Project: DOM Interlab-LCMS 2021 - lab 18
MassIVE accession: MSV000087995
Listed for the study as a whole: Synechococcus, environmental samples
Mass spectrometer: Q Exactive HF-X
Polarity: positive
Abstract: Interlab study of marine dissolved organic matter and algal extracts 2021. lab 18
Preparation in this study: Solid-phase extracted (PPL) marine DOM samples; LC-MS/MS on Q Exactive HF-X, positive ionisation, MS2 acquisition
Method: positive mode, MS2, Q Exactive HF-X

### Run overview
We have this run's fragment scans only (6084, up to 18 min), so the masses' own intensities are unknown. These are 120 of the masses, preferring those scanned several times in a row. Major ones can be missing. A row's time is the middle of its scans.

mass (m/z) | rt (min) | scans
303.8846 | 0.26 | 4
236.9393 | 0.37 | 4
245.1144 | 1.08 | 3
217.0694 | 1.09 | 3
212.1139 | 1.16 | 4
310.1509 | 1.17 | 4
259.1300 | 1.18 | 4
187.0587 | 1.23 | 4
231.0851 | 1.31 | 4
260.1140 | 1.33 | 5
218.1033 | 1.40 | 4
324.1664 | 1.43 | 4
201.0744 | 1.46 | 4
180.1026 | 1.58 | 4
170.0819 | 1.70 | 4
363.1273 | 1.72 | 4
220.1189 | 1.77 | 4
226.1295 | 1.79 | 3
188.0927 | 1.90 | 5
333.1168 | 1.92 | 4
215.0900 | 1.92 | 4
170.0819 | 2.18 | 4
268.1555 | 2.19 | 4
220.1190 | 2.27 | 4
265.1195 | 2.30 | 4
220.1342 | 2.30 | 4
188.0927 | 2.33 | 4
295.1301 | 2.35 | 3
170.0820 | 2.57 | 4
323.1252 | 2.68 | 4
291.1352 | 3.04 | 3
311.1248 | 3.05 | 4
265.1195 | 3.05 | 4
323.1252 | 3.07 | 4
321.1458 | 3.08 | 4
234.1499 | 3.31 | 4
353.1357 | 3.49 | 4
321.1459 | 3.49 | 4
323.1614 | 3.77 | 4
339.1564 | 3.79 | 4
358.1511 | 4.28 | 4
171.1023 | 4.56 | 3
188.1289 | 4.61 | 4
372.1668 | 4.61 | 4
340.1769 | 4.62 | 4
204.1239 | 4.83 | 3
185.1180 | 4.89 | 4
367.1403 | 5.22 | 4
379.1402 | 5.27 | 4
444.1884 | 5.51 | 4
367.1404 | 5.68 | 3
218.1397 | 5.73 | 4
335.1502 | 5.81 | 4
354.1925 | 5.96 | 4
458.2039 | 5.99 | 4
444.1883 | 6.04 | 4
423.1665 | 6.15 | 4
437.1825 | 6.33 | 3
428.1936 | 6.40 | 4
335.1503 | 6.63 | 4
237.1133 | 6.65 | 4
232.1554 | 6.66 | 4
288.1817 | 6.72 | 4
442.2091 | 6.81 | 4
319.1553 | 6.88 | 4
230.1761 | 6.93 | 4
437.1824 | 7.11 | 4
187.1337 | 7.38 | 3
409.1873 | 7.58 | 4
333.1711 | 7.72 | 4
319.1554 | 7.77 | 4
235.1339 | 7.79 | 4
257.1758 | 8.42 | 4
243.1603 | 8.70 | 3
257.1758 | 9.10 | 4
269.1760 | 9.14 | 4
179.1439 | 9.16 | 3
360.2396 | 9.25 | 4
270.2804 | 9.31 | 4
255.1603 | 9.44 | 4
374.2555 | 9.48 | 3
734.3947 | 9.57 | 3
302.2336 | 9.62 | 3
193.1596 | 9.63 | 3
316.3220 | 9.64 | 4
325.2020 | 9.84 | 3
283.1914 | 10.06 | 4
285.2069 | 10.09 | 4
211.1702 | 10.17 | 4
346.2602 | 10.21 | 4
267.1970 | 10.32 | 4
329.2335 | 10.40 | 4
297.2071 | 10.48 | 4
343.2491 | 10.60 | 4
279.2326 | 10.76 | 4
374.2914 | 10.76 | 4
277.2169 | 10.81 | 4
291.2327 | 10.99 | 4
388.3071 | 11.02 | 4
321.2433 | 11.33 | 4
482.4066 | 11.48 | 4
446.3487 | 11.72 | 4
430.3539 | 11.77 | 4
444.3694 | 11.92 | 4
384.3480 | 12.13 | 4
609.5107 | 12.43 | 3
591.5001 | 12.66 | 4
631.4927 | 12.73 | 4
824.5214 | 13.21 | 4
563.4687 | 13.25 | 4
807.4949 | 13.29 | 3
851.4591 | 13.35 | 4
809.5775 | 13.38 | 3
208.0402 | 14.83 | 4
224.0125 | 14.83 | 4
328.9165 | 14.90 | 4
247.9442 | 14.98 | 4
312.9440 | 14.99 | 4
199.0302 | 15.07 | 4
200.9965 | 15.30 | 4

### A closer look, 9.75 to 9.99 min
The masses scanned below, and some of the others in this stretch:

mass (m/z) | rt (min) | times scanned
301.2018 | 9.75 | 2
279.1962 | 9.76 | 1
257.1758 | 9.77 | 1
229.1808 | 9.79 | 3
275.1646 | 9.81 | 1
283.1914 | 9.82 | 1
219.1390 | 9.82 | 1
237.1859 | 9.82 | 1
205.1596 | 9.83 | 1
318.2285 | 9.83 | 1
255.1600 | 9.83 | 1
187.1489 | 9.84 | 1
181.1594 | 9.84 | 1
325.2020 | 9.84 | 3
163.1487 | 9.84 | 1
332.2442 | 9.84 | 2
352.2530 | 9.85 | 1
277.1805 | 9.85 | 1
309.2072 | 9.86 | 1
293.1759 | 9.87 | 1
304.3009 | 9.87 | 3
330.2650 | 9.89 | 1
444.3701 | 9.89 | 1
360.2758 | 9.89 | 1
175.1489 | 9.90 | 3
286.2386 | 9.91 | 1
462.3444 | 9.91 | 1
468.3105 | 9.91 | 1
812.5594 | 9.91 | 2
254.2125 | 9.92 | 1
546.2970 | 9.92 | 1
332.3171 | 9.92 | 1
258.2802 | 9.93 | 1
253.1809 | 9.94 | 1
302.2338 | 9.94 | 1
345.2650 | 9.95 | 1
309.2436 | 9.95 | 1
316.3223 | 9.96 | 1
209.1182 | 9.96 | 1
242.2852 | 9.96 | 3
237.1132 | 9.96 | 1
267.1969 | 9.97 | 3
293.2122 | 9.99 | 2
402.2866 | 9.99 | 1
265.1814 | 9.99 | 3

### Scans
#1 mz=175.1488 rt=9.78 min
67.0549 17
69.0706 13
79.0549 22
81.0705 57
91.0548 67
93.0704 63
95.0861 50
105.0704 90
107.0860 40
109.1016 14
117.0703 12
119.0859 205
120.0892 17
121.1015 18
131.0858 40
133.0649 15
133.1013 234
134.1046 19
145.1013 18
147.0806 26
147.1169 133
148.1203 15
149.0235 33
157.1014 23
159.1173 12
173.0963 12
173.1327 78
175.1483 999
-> The ion is C13H19+.
Ranked candidates for C13H20O [M+H-H2O]+:
- 2,5,5-trimethyl-1,3,6,7-tetrahydronaphthalen-2-ol, CC1(O)CC=C2C(=CCCC2(C)C)C1, p=12%
- CC1=CC2=CC(O)CC(C)(C)C2CC1 (in silico), p=3%
- something else, p=85%
Fragment ions:
- 175.1483 C13H19+ precursor
- 159.1173 C12H15+ loss of CH4
- 147.1169 C11H15+ loss of C2H4
- 145.1013 C11H13+ loss of C2H6
- 133.1013 C10H13+ loss of C3H6
- 131.0858 C10H11+ loss of C3H8
- 121.1015 C9H13+ loss of C4H6
- 119.0859 C9H11+ loss of C4H8
- 117.0703 C9H9+ loss of C4H10
- 109.1016 C8H13+ loss of C5H6
- 107.0860 C8H11+ loss of C5H8
- 105.0704 C8H9+ loss of C5H10
- 95.0861 C7H11+ loss of C6H8
- 93.0704 C7H9+ loss of C6H10
- 91.0548 C7H7+ loss of C6H12
- 81.0705 C6H9+ loss of C7H10
- 79.0549 C6H7+ loss of C7H12
- 69.0706 C5H9+
- 67.0549 C5H7+

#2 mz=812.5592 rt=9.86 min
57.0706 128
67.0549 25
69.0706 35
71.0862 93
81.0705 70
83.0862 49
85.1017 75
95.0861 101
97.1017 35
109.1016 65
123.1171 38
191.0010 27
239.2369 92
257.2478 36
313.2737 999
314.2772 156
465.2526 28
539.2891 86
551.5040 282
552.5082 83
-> The fragments point to sulfoquinovosyldiacylglycerol: SQDG 16:0_16:0, C41H78O12S, [M+NH4]+.
Fragment ions:
- 551.5040 C35H67O4+
- 539.2891 C25H47O10S+
- 313.2737 C19H37O3+
- 239.2369 C16H31O+
- 109.1016 C8H13+
- 95.0861 C7H11+
- 85.1017 C6H13+
- 83.0862 C6H11+
- 81.0705 C6H9+
- 71.0862 C5H11+
- 57.0706 C4H9+

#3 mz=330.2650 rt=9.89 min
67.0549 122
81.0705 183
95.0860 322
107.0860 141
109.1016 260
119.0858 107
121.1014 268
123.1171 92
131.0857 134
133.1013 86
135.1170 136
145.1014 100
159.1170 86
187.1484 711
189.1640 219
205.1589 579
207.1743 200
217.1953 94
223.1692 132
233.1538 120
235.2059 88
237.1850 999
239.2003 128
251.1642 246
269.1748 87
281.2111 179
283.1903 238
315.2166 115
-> Ion C18H36NO4+, likely [M+NH4]+ of C18H32O4; structure open.
Fragment ions:
- 281.2111 C17H29O3+
- 239.2003 C15H27O2+ loss of C3H9NO2
- 237.1850 C15H25O2+
- 235.2059 C16H27O+
- 217.1953 C16H25+
- 159.1170 C12H15+
- 145.1014 C11H13+
- 135.1170 C10H15+
- 133.1013 C10H13+
- 131.0857 C10H11+
- 123.1171 C9H15+
- 121.1014 C9H13+
- 119.0858 C9H11+
- 109.1016 C8H13+
- 107.0860 C8H11+
- 95.0860 C7H11+
- 81.0705 C6H9+
- 67.0549 C5H7+

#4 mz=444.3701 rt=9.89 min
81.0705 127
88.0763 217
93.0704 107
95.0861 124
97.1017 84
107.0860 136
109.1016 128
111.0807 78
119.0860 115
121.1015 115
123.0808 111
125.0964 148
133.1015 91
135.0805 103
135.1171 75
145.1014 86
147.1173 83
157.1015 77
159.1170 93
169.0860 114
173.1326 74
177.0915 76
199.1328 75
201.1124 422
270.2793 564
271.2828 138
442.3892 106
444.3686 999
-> Tentative composition C25H50NO5+.
Fragment ions:
- 444.3686 C25H50NO5+ precursor
- 270.2793 C17H36NO+
- 201.1124 C10H17O4+
- 199.1328 C11H19O3+
- 177.0915 C11H13O2+
- 173.1326 C13H17+
- 169.0860 C9H13O3+
- 159.1170 C12H15+
- 157.1015 C12H13+
- 147.1173 C11H15+
- 145.1014 C11H13+
- 135.1171 C10H15+
- 135.0805 C9H11O+
- 133.1015 C10H13+
- 125.0964 C8H13O+
- 123.0808 C8H11O+
- 121.1015 C9H13+
- 119.0860 C9H11+
- 111.0807 C7H11O+
- 109.1016 C8H13+
- 107.0860 C8H11+
- 97.1017 C7H13+
- 95.0861 C7H11+
- 93.0704 C7H9+
- 88.0763 C4H10NO+
- 81.0705 C6H9+

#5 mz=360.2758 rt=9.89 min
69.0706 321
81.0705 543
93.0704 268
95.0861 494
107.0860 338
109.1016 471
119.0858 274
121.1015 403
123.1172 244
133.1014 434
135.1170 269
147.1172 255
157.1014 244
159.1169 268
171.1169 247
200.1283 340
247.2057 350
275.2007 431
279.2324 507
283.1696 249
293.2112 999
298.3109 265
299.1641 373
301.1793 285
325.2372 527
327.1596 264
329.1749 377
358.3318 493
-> The ion is C19H38NO5+.
Fragment ions:
- 325.2372 C19H33O4+ loss of H2O + NH3
- 293.2112 C18H29O3+
- 279.2324 C18H31O2+
- 275.2007 C18H27O2+
- 247.2057 C17H27O+
- 200.1283 C10H18NO3+
- 171.1169 C13H15+
- 159.1169 C12H15+
- 157.1014 C12H13+
- 147.1172 C11H15+
- 135.1170 C10H15+
- 133.1014 C10H13+
- 123.1172 C9H15+
- 121.1015 C9H13+
- 119.0858 C9H11+
- 109.1016 C8H13+
- 107.0860 C8H11+
- 95.0861 C7H11+
- 93.0704 C7H9+
- 81.0705 C6H9+
- 69.0706 C5H9+

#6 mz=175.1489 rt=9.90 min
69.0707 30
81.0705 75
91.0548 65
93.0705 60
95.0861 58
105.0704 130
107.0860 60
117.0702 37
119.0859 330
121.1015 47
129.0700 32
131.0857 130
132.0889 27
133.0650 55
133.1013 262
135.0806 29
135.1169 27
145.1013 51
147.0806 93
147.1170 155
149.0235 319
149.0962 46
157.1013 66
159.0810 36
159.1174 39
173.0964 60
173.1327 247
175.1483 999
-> The ion is C13H19+.
Ranked candidates for C13H20O [M+H-H2O]+:
- Ionone, CC(=O)C=CC1C(C)=CCCC1(C)C, p=16%
- C=C(C)C1CC=C(C)C(O)(C=CC)C1, p=5%
- something else, p=79%
Fragment ions:
- 175.1483 C13H19+ precursor
- 159.1174 C12H15+ loss of CH4
- 147.1170 C11H15+ loss of C2H4
- 145.1013 C11H13+ loss of C2H6
- 135.1169 C10H15+ loss of C3H4
- 133.1013 C10H13+ loss of C3H6
- 131.0857 C10H11+ loss of C3H8
- 121.1015 C9H13+ loss of C4H6
- 119.0859 C9H11+ loss of C4H8
- 117.0702 C9H9+ loss of C4H10
- 107.0860 C8H11+ loss of C5H8
- 105.0704 C8H9+ loss of C5H10
- 95.0861 C7H11+ loss of C6H8
- 93.0705 C7H9+ loss of C6H10
- 91.0548 C7H7+ loss of C6H12
- 81.0705 C6H9+ loss of C7H10
- 69.0707 C5H9+

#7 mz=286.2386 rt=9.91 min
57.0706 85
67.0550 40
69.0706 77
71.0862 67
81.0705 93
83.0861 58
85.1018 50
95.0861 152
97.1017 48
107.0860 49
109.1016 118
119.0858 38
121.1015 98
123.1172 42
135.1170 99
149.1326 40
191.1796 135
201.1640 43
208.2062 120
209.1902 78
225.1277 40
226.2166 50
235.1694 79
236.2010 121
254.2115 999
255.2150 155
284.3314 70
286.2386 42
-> Ion C16H32NO3+, likely [M+H]+ of C16H31NO3; structure open.
Fragment ions:
- 286.2386 C16H32NO3+ precursor
- 254.2115 C15H28NO2+ loss of CH4O
- 236.2010 C15H26NO+
- 226.2166 C14H28NO+ loss of C2H4O2
- 209.1902 C14H25O+ loss of C2H7NO2
- 208.2062 C14H26N+ loss of C2H6O3
- 201.1640 C15H21+
- 191.1796 C14H23+
- 135.1170 C10H15+
- 123.1172 C9H15+
- 121.1015 C9H13+
- 109.1016 C8H13+
- 107.0860 C8H11+
- 97.1017 C7H13+
- 95.0861 C7H11+
- 85.1018 C6H13+
- 83.0861 C6H11+
- 81.0705 C6H9+
- 71.0862 C5H11+
- 69.0706 C5H9+
- 67.0550 C5H7+
- 57.0706 C4H9+

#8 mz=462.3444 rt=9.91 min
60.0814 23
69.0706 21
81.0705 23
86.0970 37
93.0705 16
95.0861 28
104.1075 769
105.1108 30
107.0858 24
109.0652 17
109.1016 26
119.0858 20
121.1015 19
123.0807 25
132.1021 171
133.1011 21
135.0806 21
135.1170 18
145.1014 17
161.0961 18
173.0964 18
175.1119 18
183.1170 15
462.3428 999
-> [M+H]+ of C24H47NO7; a weak lead is LDGCC 14:0, CCCCCCCCCCCCCC(=O)OCC(O)COC(OCC[N+](C)(C)C)C(=O)[O-] or something close to it.
Ranked candidates for C24H47NO7 [M+H]+:
- LDGCC 14:0, CCCCCCCCCCCCCC(=O)OCC(O)COC(OCC[N+](C)(C)C)C(=O)[O-], p=43%
- something else, p=57%
Fragment ions:
- 462.3428 C24H48NO7+ precursor
- 132.1021 C6H14NO2+
- 104.1075 C5H14NO+
- 86.0970 C5H12N+

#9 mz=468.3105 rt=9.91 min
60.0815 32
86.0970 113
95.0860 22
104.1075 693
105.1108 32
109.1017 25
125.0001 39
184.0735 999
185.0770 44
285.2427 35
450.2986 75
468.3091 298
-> Fragments are those of a lysophosphatidylcholine. Mass fits LPC 14:0, C22H46NO7P, as [M+H]+. The spectrum gives chain length, not branching or attachment site.
Fragment ions:
- 468.3091 C22H47NO7P+ precursor
- 450.2986 C22H45NO6P+ loss of H2O
- 184.0735 C5H15NO4P+
- 104.1075 C5H14NO+
- 86.0970 C5H12N+

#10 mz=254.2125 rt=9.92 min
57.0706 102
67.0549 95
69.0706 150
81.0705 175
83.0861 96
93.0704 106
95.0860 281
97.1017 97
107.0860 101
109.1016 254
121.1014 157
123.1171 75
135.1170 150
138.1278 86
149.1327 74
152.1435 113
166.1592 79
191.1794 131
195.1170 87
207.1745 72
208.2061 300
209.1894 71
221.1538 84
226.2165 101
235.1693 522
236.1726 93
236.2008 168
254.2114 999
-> The ion is C15H28NO2+.
Fragment ions:
- 254.2114 C15H28NO2+ precursor
- 236.2008 C15H26NO+ loss of H2O
- 226.2165 C14H28NO+ loss of CO
- 208.2061 C14H26N+ loss of CH2O2
- 207.1745 C14H23O+ loss of CH5NO
- 191.1794 C14H23+ loss of CH5NO2
- 166.1592 C11H20N+ loss of C4H8O2
- 152.1435 C10H18N+
- 149.1327 C11H17+
- 135.1170 C10H15+
- 123.1171 C9H15+
- 121.1014 C9H13+
- 109.1016 C8H13+
- 107.0860 C8H11+
- 97.1017 C7H13+
- 95.0860 C7H11+
- 93.0704 C7H9+
- 83.0861 C6H11+
- 81.0705 C6H9+
- 69.0706 C5H9+
- 67.0549 C5H7+
- 57.0706 C4H9+

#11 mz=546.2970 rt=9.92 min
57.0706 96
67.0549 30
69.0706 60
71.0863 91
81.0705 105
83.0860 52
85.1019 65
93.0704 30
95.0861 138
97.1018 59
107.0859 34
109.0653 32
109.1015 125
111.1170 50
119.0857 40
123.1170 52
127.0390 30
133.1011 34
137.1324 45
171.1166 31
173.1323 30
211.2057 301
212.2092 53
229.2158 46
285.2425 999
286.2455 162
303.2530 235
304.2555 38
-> Tentatively the lipid SQMG 14:0 (C23H44O11S, [M+NH4]+).
Fragment ions:
- 303.2530 C17H35O4+
- 285.2425 C17H33O3+
- 229.2158 C14H29O2+
- 211.2057 C14H27O+
- 137.1324 C10H17+
- 123.1170 C9H15+
- 119.0857 C9H11+
- 111.1170 C8H15+
- 109.1015 C8H13+
- 97.1018 C7H13+
- 95.0861 C7H11+
- 85.1019 C6H13+
- 83.0860 C6H11+
- 81.0705 C6H9+
- 71.0863 C5H11+
- 69.0706 C5H9+
- 57.0706 C4H9+

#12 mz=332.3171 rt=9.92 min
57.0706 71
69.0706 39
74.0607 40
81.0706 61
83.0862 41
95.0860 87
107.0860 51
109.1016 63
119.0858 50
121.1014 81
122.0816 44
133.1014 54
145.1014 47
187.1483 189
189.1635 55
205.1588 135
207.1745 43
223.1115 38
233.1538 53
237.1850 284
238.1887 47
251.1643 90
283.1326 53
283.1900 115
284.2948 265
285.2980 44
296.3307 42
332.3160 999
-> Tentative composition C19H42NO3+. The call may need more than this one scan.

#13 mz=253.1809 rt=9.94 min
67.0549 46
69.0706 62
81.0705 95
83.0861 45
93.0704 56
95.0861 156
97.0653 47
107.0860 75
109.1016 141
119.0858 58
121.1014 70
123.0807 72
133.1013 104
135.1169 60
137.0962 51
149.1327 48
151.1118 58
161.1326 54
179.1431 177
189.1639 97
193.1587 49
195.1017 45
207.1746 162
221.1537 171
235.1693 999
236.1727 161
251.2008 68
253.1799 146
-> The ion is C15H25O3+.
Fragment ions:
- 253.1799 C15H25O3+ precursor
- 235.1693 C15H23O2+ loss of H2O
- 221.1537 C14H21O2+ loss of CH4O
- 207.1746 C14H23O+ loss of CH2O2
- 195.1017 C11H15O3+ loss of C4H10
- 193.1587 C13H21O+ loss of C2H4O2
- 189.1639 C14H21+ loss of CH2O2 + H2O
- 179.1431 C12H19O+ loss of C3H6O2
- 161.1326 C12H17+ loss of C3H8O3
- 151.1118 C10H15O+
- 149.1327 C11H17+
- 137.0962 C9H13O+
- 135.1169 C10H15+
- 133.1013 C10H13+
- 123.0807 C8H11O+
- 121.1014 C9H13+
- 119.0858 C9H11+
- 109.1016 C8H13+
- 107.0860 C8H11+
- 97.0653 C6H9O+
- 95.0861 C7H11+
- 93.0704 C7H9+
- 83.0861 C6H11+
- 81.0705 C6H9+
- 69.0706 C5H9+
- 67.0549 C5H7+

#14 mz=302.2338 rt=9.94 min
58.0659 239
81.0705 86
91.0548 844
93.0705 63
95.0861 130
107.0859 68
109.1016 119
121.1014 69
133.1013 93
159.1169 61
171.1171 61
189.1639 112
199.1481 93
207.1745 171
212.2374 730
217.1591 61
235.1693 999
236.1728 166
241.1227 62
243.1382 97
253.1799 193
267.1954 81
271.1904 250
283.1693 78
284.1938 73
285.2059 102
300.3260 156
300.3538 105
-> The ion is C16H32NO4+.
Fragment ions:
- 285.2059 C16H29O4+ loss of NH3
- 271.1904 C15H27O4+ loss of CH5N
- 267.1954 C16H27O3+ loss of H2O + NH3
- 253.1799 C15H25O3+
- 235.1693 C15H23O2+
- 217.1591 C15H21O+
- 212.2374 C14H30N+ loss of C2H2O4
- 207.1745 C14H23O+
- 199.1481 C15H19+
- 189.1639 C14H21+
- 171.1171 C13H15+
- 159.1169 C12H15+
- 133.1013 C10H13+
- 121.1014 C9H13+
- 109.1016 C8H13+
- 107.0859 C8H11+
- 95.0861 C7H11+
- 93.0705 C7H9+
- 91.0548 C7H7+
- 81.0705 C6H9+

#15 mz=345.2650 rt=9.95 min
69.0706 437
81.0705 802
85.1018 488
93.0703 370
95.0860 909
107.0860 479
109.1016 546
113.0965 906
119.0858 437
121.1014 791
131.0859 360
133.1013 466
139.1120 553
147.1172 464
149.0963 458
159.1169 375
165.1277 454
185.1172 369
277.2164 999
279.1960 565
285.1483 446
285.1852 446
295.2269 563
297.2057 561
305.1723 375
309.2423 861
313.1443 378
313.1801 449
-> Ion C19H37O5+, likely [M+H]+ of C19H36O5; structure open.
Fragment ions:
- 309.2423 C19H33O3+ loss of 2 H2O
- 297.2057 C17H29O4+
- 295.2269 C18H31O3+
- 279.1960 C17H27O3+
- 277.2164 C18H29O2+
- 185.1172 C10H17O3+
- 165.1277 C11H17O+
- 159.1169 C12H15+
- 149.0963 C10H13O+
- 147.1172 C11H15+
- 139.1120 C9H15O+
- 133.1013 C10H13+
- 131.0859 C10H11+
- 121.1014 C9H13+
- 119.0858 C9H11+
- 113.0965 C7H13O+
- 109.1016 C8H13+
- 107.0860 C8H11+
- 95.0860 C7H11+
- 93.0703 C7H9+
- 85.1018 C6H13+
- 81.0705 C6H9+
- 69.0706 C5H9+

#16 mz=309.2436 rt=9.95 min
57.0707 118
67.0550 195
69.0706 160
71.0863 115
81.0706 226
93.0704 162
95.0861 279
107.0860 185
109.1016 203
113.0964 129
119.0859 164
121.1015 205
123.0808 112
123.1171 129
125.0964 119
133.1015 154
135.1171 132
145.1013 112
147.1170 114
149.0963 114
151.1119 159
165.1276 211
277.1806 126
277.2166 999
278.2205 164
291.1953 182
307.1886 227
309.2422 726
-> Elutes with scan 15, and together they fit one molecule, C19H36O5, as [M+H]+ there and [M+H-2H2O]+ here. The ion is then C19H33O3+.
Fragment ions:
- 309.2422 C19H33O3+ precursor
- 277.2166 C18H29O2+ loss of CH4O
- 165.1276 C11H17O+
- 151.1119 C10H15O+
- 149.0963 C10H13O+
- 147.1170 C11H15+
- 145.1013 C11H13+
- 135.1171 C10H15+
- 133.1015 C10H13+
- 125.0964 C8H13O+
- 123.1171 C9H15+
- 123.0808 C8H11O+
- 121.1015 C9H13+
- 119.0859 C9H11+
- 113.0964 C7H13O+
- 109.1016 C8H13+
- 107.0860 C8H11+
- 95.0861 C7H11+
- 93.0704 C7H9+
- 81.0706 C6H9+
- 71.0863 C5H11+
- 69.0706 C5H9+
- 67.0550 C5H7+
- 57.0707 C4H9+

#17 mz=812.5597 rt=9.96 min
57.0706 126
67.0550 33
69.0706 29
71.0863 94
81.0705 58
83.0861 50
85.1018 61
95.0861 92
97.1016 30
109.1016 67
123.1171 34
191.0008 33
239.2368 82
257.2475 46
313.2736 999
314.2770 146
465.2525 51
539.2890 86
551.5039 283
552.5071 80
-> sulfoquinovosyldiacylglycerol; SQDG 16:0_16:0; C41H78O12S; [M+NH4]+.
Fragment ions:
- 551.5039 C35H67O4+
- 539.2890 C25H47O10S+
- 465.2525 C22H41O8S+
- 313.2736 C19H37O3+
- 257.2475 C16H33O2+
- 239.2368 C16H31O+
- 109.1016 C8H13+
- 95.0861 C7H11+
- 85.1018 C6H13+
- 83.0861 C6H11+
- 81.0705 C6H9+
- 71.0863 C5H11+
- 57.0706 C4H9+

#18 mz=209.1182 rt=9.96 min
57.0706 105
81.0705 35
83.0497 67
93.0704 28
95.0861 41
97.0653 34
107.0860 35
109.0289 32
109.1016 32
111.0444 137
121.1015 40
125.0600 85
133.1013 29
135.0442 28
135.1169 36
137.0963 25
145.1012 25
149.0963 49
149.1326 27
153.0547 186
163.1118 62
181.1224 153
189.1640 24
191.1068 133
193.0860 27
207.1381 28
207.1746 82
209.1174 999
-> The ion is C12H17O3+.
Fragment ions:
- 209.1174 C12H17O3+ precursor
- 193.0860 C11H13O3+ loss of CH4
- 191.1068 C12H15O2+ loss of H2O
- 181.1224 C11H17O2+ loss of CO
- 163.1118 C11H15O+ loss of CH2O2
- 153.0547 C8H9O3+ loss of C4H8
- 149.0963 C10H13O+ loss of C2H4O2
- 145.1012 C11H13+ loss of CH2O2 + H2O
- 137.0963 C9H13O+ loss of C3H4O2
- 135.1169 C10H15+ loss of C2H2O3
- 135.0442 C8H7O2+ loss of C4H10O
- 133.1013 C10H13+ loss of C2H4O3
- 125.0600 C7H9O2+ loss of C5H8O
- 121.1015 C9H13+ loss of C3H4O3
- 111.0444 C6H7O2+ loss of C6H10O
- 109.1016 C8H13+
- 109.0289 C6H5O2+
- 107.0860 C8H11+
- 97.0653 C6H9O+
- 95.0861 C7H11+
- 93.0704 C7H9+
- 83.0497 C5H7O+
- 81.0705 C6H9+
- 57.0706 C4H9+

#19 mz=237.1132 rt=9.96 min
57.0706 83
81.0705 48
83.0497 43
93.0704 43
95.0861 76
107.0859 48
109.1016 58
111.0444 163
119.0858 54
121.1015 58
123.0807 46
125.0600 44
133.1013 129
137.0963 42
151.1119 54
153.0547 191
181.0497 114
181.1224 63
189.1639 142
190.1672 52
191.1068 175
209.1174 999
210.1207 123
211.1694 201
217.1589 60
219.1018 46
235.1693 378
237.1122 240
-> The ion is C13H17O4+.
Ranked candidates for C13H16O4 [M+H]+:
- CC1(C)CC(=O)C2=C(C1)OC1OC(=O)CC21C, p=10%
- CC1(C)CC(=O)C2=C(C1)OC1(CCC(=O)O1)C2, p=6%
- something else, p=84%
Fragment ions:
- 237.1122 C13H17O4+ precursor
- 219.1018 C13H15O3+ loss of H2O
- 209.1174 C12H17O3+ loss of CO
- 191.1068 C12H15O2+ loss of CH2O2
- 181.1224 C11H17O2+ loss of C2O2
- 181.0497 C9H9O4+ loss of C4H8
- 153.0547 C8H9O3+ loss of C5H8O
- 151.1119 C10H15O+ loss of C3H2O3
- 137.0963 C9H13O+
- 133.1013 C10H13+
- 125.0600 C7H9O2+
- 123.0807 C8H11O+
- 121.1015 C9H13+
- 119.0858 C9H11+
- 111.0444 C6H7O2+
- 109.1016 C8H13+
- 107.0859 C8H11+
- 95.0861 C7H11+
- 93.0704 C7H9+
- 83.0497 C5H7O+
- 81.0705 C6H9+
- 57.0706 C4H9+

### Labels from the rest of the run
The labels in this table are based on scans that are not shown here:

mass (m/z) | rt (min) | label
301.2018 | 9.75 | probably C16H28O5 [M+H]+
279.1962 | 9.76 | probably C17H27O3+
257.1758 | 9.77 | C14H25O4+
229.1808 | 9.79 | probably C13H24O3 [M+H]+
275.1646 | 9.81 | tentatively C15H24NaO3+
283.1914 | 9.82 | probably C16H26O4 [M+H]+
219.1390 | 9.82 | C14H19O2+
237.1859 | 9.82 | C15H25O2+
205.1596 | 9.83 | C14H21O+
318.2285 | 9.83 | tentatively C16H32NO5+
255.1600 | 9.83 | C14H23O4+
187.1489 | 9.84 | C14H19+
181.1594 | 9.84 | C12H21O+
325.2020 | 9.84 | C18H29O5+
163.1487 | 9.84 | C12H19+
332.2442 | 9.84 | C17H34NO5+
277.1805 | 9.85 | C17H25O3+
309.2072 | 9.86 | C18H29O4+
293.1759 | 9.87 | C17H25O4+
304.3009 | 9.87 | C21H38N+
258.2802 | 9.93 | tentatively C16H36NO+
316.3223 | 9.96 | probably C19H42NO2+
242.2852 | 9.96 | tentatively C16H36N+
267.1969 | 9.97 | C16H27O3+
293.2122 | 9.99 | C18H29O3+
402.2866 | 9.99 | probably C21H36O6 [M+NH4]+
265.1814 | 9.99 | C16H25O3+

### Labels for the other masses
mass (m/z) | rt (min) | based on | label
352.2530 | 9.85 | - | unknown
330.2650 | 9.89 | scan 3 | probably C18H32O4 [M+NH4]+
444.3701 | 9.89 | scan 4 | tentatively C25H50NO5+
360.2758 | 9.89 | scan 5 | C19H38NO5+
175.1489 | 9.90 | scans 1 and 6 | C13H19+
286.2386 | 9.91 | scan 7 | probably C16H31NO3 [M+H]+
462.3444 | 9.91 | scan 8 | tentatively LDGCC 14:0 or an isomer, C24H47NO7 [M+H]+
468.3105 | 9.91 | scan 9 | LPC 14:0, C22H46NO7P [M+H]+
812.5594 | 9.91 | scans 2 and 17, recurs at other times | SQDG 16:0_16:0, C41H78O12S [M+NH4]+ (perhaps background, or a peak's tail)
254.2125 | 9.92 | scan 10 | C15H28NO2+
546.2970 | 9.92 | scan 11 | tentatively SQMG 14:0, C23H44O11S [M+NH4]+
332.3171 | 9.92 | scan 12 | tentatively C19H42NO3+
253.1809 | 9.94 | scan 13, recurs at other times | C15H25O3+ (perhaps background, or a peak's tail)
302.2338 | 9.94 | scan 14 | C16H32NO4+
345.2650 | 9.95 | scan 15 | probably C19H36O5 [M+H]+
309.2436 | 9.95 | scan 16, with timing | probably [M+H-2H2O]+ of the molecule that gives 345.2650 (C19H36O5)
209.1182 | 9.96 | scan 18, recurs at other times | C12H17O3+ (perhaps background, or a peak's tail)
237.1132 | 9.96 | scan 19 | C13H17O4+

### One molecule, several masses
- At 9.95 min, 2 masses probably come from one molecule, C19H36O5: 345.2650 [M+H]+ and 309.2436 [M+H-2H2O]+.